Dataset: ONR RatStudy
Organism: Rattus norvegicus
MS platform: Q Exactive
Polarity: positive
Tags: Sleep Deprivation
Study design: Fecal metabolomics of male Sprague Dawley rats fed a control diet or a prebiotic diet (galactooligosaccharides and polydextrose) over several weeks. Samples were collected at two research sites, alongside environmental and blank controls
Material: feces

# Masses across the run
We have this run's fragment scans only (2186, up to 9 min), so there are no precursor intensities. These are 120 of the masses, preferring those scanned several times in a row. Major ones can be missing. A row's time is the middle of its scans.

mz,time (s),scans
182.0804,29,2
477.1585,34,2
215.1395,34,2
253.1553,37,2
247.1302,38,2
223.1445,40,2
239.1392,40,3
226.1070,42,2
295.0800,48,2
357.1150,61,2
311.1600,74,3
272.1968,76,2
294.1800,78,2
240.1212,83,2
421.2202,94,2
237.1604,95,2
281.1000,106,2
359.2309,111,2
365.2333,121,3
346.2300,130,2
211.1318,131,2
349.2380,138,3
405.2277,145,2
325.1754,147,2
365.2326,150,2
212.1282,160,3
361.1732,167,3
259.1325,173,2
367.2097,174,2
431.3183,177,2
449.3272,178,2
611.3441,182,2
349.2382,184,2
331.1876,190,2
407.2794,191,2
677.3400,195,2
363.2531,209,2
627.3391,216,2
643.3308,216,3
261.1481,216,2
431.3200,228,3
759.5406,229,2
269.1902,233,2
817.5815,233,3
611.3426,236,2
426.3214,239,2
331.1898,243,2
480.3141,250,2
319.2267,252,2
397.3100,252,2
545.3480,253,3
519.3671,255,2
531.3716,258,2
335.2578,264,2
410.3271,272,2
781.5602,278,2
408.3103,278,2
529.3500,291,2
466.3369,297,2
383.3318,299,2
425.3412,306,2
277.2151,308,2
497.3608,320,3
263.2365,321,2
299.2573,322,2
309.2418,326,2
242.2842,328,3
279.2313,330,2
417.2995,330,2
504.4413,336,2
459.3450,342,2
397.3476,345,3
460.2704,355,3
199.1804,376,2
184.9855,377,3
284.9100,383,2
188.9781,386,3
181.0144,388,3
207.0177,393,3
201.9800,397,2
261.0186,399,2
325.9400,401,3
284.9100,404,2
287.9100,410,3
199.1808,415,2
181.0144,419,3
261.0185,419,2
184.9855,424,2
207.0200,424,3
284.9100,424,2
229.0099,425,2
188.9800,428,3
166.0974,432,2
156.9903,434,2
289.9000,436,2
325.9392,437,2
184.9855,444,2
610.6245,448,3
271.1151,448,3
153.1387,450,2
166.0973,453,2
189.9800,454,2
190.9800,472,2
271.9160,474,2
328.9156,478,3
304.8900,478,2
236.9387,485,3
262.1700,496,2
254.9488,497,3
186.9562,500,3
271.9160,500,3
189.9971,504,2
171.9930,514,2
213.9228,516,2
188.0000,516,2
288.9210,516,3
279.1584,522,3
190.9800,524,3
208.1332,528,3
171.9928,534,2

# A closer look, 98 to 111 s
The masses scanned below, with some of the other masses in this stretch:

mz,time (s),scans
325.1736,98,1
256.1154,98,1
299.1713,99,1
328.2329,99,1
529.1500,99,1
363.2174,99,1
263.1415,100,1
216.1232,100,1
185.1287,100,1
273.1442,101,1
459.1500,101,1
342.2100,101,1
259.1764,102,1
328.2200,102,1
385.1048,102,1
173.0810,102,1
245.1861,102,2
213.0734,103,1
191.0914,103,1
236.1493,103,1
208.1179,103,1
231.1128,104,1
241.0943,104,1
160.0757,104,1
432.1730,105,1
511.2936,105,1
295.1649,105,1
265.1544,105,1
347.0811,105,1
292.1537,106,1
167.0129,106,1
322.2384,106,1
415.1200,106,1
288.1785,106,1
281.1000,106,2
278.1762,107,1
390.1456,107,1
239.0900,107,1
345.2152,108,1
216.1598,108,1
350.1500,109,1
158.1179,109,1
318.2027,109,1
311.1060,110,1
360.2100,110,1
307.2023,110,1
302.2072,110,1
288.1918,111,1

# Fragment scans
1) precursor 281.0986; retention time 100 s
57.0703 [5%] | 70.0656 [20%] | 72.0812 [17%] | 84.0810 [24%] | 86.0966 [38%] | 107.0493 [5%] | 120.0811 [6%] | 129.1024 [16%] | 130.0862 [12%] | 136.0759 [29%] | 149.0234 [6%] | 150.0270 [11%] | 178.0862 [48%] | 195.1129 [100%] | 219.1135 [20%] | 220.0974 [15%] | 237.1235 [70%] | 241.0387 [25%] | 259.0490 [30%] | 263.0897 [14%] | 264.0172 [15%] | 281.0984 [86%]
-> Mass differences fit H2O to 263.0897. Fragments with one fitting formula: 72.0812 C4H10N+, 70.0656 C4H8N+. No formula scored well. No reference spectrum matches.

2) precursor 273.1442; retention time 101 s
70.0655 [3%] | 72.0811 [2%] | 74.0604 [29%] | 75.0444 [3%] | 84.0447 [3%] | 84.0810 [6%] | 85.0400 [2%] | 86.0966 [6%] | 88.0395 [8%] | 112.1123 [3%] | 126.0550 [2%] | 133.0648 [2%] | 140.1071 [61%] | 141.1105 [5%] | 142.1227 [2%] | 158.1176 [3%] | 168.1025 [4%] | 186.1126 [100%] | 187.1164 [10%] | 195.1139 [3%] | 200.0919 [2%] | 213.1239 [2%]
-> Likely formula C12H20N2O5 ([M+H]+, ion C12H21N2O5+). This scan alone may not settle the call. (p = 0.89).
Fragment ions: m/z 74.0604 C3H8NO+; m/z 84.0810 C5H10N+; m/z 86.0966 C5H12N+; m/z 88.0395 C3H6NO2+; m/z 140.1071 C8H14NO+; m/z 168.1025 C9H14NO2+; m/z 186.1126 C9H16NO3+

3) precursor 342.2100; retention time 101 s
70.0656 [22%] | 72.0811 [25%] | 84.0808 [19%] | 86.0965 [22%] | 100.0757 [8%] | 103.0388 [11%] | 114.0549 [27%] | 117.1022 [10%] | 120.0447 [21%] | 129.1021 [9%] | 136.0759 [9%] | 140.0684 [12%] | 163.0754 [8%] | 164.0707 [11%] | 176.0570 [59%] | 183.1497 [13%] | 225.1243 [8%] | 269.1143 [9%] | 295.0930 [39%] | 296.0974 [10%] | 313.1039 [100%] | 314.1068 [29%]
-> Tentative composition C14H32NO8+. The call may need more than this one scan.

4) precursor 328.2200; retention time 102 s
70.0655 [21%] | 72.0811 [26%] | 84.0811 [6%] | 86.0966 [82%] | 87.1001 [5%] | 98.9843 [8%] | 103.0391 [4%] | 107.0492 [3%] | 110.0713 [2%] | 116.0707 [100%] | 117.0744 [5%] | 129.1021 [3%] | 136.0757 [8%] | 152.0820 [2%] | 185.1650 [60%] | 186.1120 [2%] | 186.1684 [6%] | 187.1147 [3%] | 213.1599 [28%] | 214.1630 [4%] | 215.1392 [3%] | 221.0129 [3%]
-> Likely formula C16H29N3O4 ([M+H]+, ion C16H30N3O4+). (p = 0.99). Class: Carboxylic acids and derivatives.
Possible structures for C16H29N3O4 [M+H]+ (probability): Ile-Val-Pro, CCC(C)C(N)C(=O)NC(C(=O)N1CCCC1C(=O)O)C(C)C (0.10); Val-Ile-Pro, CCC(C)C(NC(=O)C(N)C(C)C)C(=O)N1CCCC1C(=O)O (0.08); Leu-Val-Pro, CC(C)CC(N)C(=O)NC(C(=O)N1CCCC1C(=O)O)C(C)C (0.06); Val-Leu-Pro, CC(C)CC(NC(=O)C(N)C(C)C)C(=O)N1CCCC1C(=O)O (0.04); not listed (0.72)
Fragment ions: m/z 70.0655 C4H8N+; m/z 72.0811 C4H10N+; m/z 84.0811 C5H10N+; m/z 86.0966 C5H12N+; m/z 103.0391 C4H7O3+; m/z 116.0707 C5H10NO2+; m/z 136.0757 C8H10NO+; m/z 185.1650 C10H21N2O+; m/z 213.1599 C11H21N2O2+

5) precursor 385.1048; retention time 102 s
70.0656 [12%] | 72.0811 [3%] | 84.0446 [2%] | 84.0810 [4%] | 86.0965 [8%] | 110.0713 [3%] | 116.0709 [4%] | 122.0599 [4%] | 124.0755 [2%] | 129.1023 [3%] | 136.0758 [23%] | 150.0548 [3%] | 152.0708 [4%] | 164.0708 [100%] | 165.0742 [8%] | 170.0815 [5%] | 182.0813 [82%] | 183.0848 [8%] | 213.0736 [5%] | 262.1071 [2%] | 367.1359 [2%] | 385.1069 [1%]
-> Fragments with one fitting formula: 86.0965 C5H12N+, 70.0656 C4H8N+. Ranked ion formulas (unconfirmed): C16H21N2O7S+ 0.12. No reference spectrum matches.

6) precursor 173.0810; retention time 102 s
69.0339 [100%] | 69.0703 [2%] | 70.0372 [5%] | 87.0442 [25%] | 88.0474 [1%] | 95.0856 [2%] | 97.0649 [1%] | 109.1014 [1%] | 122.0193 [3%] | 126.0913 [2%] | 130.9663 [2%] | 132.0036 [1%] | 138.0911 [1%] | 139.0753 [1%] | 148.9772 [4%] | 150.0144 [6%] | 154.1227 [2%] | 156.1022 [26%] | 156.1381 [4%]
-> Tentative composition C8H13O4+. (p = 0.57).
Fragment ions: m/z 69.0339 C4H5O+; m/z 87.0442 C4H7O2+

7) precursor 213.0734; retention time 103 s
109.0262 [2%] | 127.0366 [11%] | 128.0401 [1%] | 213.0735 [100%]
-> Likely formula C8H14O5 ([M+Na]+, ion C8H14NaO5+). (p = 0.82).
Fragment ions: m/z 109.0262 C4H6NaO2+; m/z 127.0366 C4H8NaO3+; m/z 213.0735 C8H14NaO5+ precursor

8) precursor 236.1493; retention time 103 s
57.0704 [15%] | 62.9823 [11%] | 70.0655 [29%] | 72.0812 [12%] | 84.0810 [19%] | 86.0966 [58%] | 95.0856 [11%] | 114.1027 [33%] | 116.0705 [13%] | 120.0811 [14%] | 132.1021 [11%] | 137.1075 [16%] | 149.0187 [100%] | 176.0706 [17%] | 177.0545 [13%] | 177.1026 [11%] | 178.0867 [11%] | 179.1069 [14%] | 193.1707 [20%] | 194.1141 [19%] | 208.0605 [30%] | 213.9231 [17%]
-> Fragments with one fitting formula: 137.1075 C8H13N2+, 116.0705 C5H10NO2+, 86.0966 C5H12N+, 84.0810 C5H10N+, 72.0812 C4H10N+, 70.0655 C4H8N+, 57.0704 C4H9+. No formula scored well. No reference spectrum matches.

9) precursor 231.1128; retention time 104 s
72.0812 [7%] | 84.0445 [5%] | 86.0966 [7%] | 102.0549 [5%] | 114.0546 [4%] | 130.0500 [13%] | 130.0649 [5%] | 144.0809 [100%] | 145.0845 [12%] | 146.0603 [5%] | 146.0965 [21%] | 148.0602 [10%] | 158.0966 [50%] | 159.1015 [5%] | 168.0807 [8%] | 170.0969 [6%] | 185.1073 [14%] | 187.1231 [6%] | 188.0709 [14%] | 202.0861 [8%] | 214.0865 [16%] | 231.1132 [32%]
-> Tentatively Tetrahydroharman-3-carboxylic acid, CC1NC(C(=O)O)Cc2c1[nH]c1ccccc21 or a related isomer (C13H14N2O2, [M+H]+). (p = 0.68).
Possible structures for C13H14N2O2 [M+H]+ (probability): Tetrahydroharman-3-carboxylic acid, CC1NC(C(=O)O)Cc2c1[nH]c1ccccc21 (0.46); CC1c2c([nH]c3ccccc23)CNC1C(=O)O (0.04); not listed (0.50)
Fragment ions: m/z 72.0812 C4H10N+; m/z 84.0445 C4H6NO+; m/z 102.0549 C4H8NO2+; m/z 114.0546 C5H8NO2+; m/z 130.0649 C9H8N+; m/z 144.0809 C10H10N+; m/z 146.0603 C9H8NO+; m/z 146.0965 C10H12N+; m/z 158.0966 C11H12N+; m/z 168.0807 C12H10N+; m/z 170.0969 C12H12N+; m/z 185.1073 C12H13N2+; m/z 187.1231 C12H15N2+; m/z 188.0709 C11H10NO2+; m/z 202.0861 C12H12NO2+; m/z 214.0865 C13H12NO2+; m/z 231.1132 C13H15N2O2+ precursor

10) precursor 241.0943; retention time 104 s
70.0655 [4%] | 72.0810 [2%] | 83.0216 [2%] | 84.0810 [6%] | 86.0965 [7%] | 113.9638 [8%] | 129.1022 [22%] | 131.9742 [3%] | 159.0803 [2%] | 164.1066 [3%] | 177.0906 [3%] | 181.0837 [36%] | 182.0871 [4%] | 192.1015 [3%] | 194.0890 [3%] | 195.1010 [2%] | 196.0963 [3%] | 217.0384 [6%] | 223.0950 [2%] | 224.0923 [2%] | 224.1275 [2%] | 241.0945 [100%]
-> Tentative composition C12H14N2NaO2+. Another ion of the same compound would help confirm this.

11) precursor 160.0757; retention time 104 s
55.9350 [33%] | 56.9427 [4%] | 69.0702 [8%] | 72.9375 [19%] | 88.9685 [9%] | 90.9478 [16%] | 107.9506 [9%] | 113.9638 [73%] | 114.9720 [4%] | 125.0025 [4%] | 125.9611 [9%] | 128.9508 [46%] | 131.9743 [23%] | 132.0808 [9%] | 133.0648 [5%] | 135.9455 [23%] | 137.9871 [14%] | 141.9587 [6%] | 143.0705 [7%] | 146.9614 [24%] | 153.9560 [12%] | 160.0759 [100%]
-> Tentative composition C10H10NO+. Much of the strong signal is not assigned to this ion.

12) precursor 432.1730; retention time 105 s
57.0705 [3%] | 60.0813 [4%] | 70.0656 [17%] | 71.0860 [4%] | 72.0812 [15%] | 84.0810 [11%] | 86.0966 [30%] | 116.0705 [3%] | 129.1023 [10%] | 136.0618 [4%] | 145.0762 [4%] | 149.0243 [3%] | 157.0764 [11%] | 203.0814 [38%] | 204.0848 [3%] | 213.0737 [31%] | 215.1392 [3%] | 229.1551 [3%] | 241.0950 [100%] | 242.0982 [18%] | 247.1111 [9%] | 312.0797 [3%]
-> Likely formula C19H27N3O7 ([M+Na]+, ion C19H27N3NaO7+). Another ion of the same compound would help confirm this. (p = 0.74).
Fragment ions: m/z 70.0656 C4H8N+; m/z 72.0812 C4H10N+; m/z 84.0810 C5H10N+; m/z 86.0966 C5H12N+; m/z 129.1023 C6H13N2O+; m/z 157.0764 C10H9N2+; m/z 203.0814 C11H11N2O2+; m/z 213.0737 C8H14NaO5+; m/z 241.0950 C12H14N2NaO2+

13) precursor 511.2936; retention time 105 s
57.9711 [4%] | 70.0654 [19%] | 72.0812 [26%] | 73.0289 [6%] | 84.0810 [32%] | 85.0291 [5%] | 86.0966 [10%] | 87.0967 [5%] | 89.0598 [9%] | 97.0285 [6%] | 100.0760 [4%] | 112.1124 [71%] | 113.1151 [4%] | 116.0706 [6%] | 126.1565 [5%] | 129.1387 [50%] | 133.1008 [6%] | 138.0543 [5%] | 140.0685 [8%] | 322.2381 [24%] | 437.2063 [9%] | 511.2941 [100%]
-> Fragments with one fitting formula: 133.1008 C10H13+, 129.1387 C7H17N2+, 116.0706 C5H10NO2+, 112.1124 C7H14N+, 89.0598 C4H9O2+, 86.0966 C5H12N+, 85.0291 C4H5O2+, 84.0810 C5H10N+, 73.0289 C3H5O2+, 72.0812 C4H10N+, 70.0654 C4H8N+. No formula scored well. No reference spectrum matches.

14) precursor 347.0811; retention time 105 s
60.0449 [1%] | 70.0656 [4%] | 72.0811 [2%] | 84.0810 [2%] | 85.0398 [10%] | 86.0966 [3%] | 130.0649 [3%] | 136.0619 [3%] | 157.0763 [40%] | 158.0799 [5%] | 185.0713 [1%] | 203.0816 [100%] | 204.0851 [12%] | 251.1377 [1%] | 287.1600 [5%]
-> Ranked ion formulas (unconfirmed): C15H15N4O4S+ 0.60. The first would be C15H14N4O4S as [M+H]+. If C15H15N4O4S+: fragment formulas: 203.0816 C11H11N2O2+, 157.0763 C10H9N2+, 85.0398 C3H5N2O+. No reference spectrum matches.

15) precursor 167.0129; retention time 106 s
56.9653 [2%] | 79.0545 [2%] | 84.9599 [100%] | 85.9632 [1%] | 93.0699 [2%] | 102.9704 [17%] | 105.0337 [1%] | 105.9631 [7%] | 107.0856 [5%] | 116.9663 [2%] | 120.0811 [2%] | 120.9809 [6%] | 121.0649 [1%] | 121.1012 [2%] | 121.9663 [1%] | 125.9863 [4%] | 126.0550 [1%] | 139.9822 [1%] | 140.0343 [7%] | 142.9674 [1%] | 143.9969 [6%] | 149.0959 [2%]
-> Probably not a sample metabolite as such: calcium adduct ion, CaC5H7N2O2+. (p = 0.89)

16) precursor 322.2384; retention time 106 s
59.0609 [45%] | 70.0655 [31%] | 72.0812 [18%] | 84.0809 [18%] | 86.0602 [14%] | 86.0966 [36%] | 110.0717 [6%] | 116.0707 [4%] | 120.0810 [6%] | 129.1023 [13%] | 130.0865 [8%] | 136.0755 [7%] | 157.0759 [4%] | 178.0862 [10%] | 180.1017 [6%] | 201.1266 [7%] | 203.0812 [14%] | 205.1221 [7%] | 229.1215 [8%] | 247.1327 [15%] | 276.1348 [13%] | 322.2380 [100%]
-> Tentative composition C19H32NO3+. (p = 0.53).
Possible structures for C19H31NO3 [M+H]+ (probability): CCN(CC)CC1C(=O)OC2C1CCC(C)=CCCC1(C)OC21 (0.08); CC1=CCCC2(C)OC2C2OC(=O)C(CN(C)C(C)C)C2CC1 (0.03); not listed (0.89)
Fragment ions: m/z 70.0655 C4H8N+; m/z 72.0812 C4H10N+; m/z 84.0809 C5H10N+; m/z 86.0602 C4H8NO+; m/z 86.0966 C5H12N+; m/z 116.0707 C5H10NO2+; m/z 120.0810 C8H10N+; m/z 130.0865 C6H12NO2+; m/z 136.0755 C8H10NO+; m/z 178.0862 C10H12NO2+; m/z 180.1017 C10H14NO2+; m/z 205.1221 C13H17O2+; m/z 322.2380 C19H32NO3+ precursor

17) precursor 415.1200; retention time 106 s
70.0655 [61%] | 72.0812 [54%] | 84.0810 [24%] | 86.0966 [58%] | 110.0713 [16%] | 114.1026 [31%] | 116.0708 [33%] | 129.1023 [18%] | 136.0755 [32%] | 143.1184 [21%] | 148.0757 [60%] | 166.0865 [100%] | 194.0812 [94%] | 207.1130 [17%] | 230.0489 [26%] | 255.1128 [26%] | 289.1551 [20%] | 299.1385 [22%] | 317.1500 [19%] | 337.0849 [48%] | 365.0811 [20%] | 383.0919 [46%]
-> Ranked ion formulas (unconfirmed): C18H24KN4O3S+ 0.80. The first would be C18H24N4O3S as [M+K]+. If C18H24KN4O3S+: fragments: 383.0919 C17H20KN4O2S+, 365.0811 C17H18KN4OS+, 299.1385 C17H19N2O3+, 289.1551 C16H21N2O3+, 207.1130 C11H15N2O2+, 194.0812 C10H12NO3+, 166.0865 C9H12NO2+, 148.0757 C9H10NO+, 143.1184 C7H15N2O+, 136.0755 C8H10NO+, 129.1023 C6H13N2O+, 116.0708 C5H10NO2+, 114.1026 C5H12N3+, 110.0713 C5H8N3+, 86.0966 C5H12N+, 84.0810 C5H10N+, 72.0812 C4H10N+, 70.0655 C4H8N+. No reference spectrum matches.

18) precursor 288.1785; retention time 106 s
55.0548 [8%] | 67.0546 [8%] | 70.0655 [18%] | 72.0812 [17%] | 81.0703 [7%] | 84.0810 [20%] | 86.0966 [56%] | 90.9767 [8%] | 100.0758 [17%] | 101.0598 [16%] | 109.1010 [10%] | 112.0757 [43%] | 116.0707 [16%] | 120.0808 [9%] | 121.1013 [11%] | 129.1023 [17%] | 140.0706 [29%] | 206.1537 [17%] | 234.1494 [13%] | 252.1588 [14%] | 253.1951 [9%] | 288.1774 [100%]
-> Mass differences fit 2 H2O to 252.1588. Ranked ion formulas (unconfirmed): C14H26NO5+ 0.79. The first would be C14H25NO5 as [M+H]+. If C14H26NO5+: fragment formulas: 252.1588 C14H22NO3+, 234.1494 C14H20NO2+, 206.1537 C13H20NO+, 140.0706 C7H10NO2+, 120.0808 C8H10N+, 116.0707 C5H10NO2+, 112.0757 C6H10NO+, 109.1010 C8H13+, 101.0598 C5H9O2+, 100.0758 C5H10NO+, 86.0966 C5H12N+, 84.0810 C5H10N+, 81.0703 C6H9+, 72.0812 C4H10N+, 70.0655 C4H8N+, 67.0546 C5H7+, 55.0548 C4H7+. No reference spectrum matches.

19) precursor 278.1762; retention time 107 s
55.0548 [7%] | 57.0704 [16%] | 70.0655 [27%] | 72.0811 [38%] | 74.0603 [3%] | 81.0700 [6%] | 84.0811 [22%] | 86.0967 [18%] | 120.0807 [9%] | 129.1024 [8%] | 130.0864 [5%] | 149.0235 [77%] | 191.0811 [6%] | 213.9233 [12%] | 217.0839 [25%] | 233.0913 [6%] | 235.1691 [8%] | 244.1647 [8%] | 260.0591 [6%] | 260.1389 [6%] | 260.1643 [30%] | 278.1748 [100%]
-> Tentative composition C16H24NO3+. (p = 0.57).
Fragment ions: m/z 55.0548 C4H7+; m/z 57.0704 C4H9+; m/z 70.0655 C4H8N+; m/z 72.0811 C4H10N+; m/z 74.0603 C3H8NO+; m/z 81.0700 C6H9+; m/z 84.0811 C5H10N+; m/z 86.0967 C5H12N+; m/z 120.0807 C8H10N+; m/z 130.0864 C6H12NO2+; m/z 149.0235 C8H5O3+; m/z 235.1691 C15H23O2+; m/z 260.1643 C16H22NO2+; m/z 278.1748 C16H24NO3+ precursor

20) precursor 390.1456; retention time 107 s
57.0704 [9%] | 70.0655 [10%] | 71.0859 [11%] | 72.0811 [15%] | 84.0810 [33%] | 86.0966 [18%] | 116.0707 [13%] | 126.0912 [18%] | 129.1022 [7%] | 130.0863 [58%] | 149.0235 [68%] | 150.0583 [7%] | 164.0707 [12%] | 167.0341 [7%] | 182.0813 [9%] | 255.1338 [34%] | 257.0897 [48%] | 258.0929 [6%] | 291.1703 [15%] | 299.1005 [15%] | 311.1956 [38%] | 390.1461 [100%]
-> Fragments with one fitting formula: 116.0707 C5H10NO2+, 86.0966 C5H12N+, 84.0810 C5H10N+, 72.0811 C4H10N+, 71.0859 C5H11+, 70.0655 C4H8N+, 57.0704 C4H9+. No formula scored well. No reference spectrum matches.

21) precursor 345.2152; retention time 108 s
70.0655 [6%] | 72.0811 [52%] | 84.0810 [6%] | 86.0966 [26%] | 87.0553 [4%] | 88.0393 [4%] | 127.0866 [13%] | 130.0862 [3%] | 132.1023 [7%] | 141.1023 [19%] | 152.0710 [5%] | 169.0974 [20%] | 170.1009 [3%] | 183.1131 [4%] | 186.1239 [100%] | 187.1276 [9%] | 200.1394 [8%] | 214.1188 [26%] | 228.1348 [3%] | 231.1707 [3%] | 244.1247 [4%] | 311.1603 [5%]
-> Likely formula C15H28N4O5 ([M+H]+, ion C15H29N4O5+). This scan alone may not settle the call. (p = 0.76).
Possible structures for C15H28N4O5 [M+H]+ (probability): Val-Asn-Ile, CCC(C)C(NC(=O)C(CC(N)=O)NC(=O)C(N)C(C)C)C(=O)O (0.13); Val-Asn-Leu, CC(C)CC(NC(=O)C(CC(N)=O)NC(=O)C(N)C(C)C)C(=O)O (0.10); not listed (0.77)
Fragment ions: m/z 70.0655 C4H8N+; m/z 72.0811 C4H10N+; m/z 84.0810 C5H10N+; m/z 86.0966 C5H12N+; m/z 88.0393 C3H6NO2+; m/z 127.0866 C6H11N2O+; m/z 132.1023 C6H14NO2+; m/z 141.1023 C7H13N2O+; m/z 152.0710 C8H10NO2+; m/z 169.0974 C8H13N2O2+; m/z 186.1239 C8H16N3O2+; m/z 200.1394 C9H18N3O2+; m/z 214.1188 C9H16N3O3+

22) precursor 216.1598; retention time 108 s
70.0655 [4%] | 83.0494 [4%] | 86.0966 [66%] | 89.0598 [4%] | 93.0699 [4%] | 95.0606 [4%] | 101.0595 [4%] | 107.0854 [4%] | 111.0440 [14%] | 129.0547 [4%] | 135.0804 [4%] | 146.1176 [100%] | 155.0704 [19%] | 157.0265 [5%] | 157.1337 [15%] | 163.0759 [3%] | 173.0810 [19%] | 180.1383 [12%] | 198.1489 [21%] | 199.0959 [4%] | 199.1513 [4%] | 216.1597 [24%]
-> Likely formula C11H21NO3 ([M+H]+, ion C11H22NO3+). (p = 0.86).
Fragment ions: m/z 70.0655 C4H8N+; m/z 86.0966 C5H12N+; m/z 111.0440 C6H7O2+; m/z 146.1176 C7H16NO2+; m/z 180.1383 C11H18NO+; m/z 198.1489 C11H20NO2+; m/z 216.1597 C11H22NO3+ precursor

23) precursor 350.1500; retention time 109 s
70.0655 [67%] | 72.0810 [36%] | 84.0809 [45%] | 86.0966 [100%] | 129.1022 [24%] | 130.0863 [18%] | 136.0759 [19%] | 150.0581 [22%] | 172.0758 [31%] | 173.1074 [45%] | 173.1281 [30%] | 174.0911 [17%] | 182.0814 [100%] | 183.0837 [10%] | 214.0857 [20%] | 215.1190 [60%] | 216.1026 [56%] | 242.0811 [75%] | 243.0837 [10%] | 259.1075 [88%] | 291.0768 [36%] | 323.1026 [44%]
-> Mass differences fit C3H9N to 291.0768. Fragments with one fitting formula: 86.0966 C5H12N+, 84.0809 C5H10N+, 72.0810 C4H10N+, 70.0655 C4H8N+. Ranked ion formulas (unconfirmed): C20H20N3O3+ 0.47. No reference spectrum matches.

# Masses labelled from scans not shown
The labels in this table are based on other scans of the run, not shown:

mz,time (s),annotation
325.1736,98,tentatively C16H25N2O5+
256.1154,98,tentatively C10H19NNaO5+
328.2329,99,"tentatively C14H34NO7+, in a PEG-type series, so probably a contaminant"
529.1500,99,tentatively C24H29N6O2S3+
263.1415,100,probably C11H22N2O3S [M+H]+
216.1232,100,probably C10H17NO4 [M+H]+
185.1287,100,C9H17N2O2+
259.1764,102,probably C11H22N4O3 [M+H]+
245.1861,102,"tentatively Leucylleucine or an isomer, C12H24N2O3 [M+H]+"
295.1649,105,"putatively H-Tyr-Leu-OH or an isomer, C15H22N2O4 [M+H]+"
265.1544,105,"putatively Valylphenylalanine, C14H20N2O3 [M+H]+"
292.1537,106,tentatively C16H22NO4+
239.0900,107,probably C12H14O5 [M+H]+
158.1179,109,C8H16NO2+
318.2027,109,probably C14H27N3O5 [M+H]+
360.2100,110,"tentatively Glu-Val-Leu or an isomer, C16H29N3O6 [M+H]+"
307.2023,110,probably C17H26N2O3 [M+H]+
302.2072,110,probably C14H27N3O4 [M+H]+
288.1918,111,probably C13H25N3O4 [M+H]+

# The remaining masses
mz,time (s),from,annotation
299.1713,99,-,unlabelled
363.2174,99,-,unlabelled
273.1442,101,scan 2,probably C12H20N2O5 [M+H]+
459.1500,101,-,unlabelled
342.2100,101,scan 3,tentatively C14H32NO8+
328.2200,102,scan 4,probably C16H29N3O4 [M+H]+
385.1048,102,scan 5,unlabelled
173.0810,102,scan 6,tentatively C8H13O4+
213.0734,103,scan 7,probably C8H14O5 [M+Na]+
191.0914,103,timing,probably [M+H]+ of the molecule that gives 213.0734 (C8H14O5)
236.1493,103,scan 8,unlabelled
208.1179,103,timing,probably [M+NH4]+ of the molecule that gives 213.0734 (C8H14O5)
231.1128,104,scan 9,"tentatively Tetrahydroharman-3-carboxylic acid or an isomer, C13H14N2O2 [M+H]+"
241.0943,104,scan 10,tentatively C12H14N2NaO2+
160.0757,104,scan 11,tentatively C10H10NO+ (the spectrum may be mixed)
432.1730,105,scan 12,probably C19H27N3O7 [M+Na]+
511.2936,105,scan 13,unlabelled
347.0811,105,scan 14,unlabelled
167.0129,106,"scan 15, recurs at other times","probably a calcium adduct ion (perhaps background, or a peak's tail)"
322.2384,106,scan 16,tentatively C19H32NO3+
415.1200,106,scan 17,unlabelled
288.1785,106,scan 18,unlabelled
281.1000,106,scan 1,unlabelled
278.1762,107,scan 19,tentatively C16H24NO3+
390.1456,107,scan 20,unlabelled
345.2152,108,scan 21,probably C15H28N4O5 [M+H]+
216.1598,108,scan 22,probably C11H21NO3 [M+H]+
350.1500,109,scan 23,unlabelled
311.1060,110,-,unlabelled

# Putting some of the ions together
- At 103 s, 3 masses probably come from one molecule, C8H14O5: 213.0734 [M+Na]+, 191.0914 [M+H]+ and 208.1179 [M+NH4]+.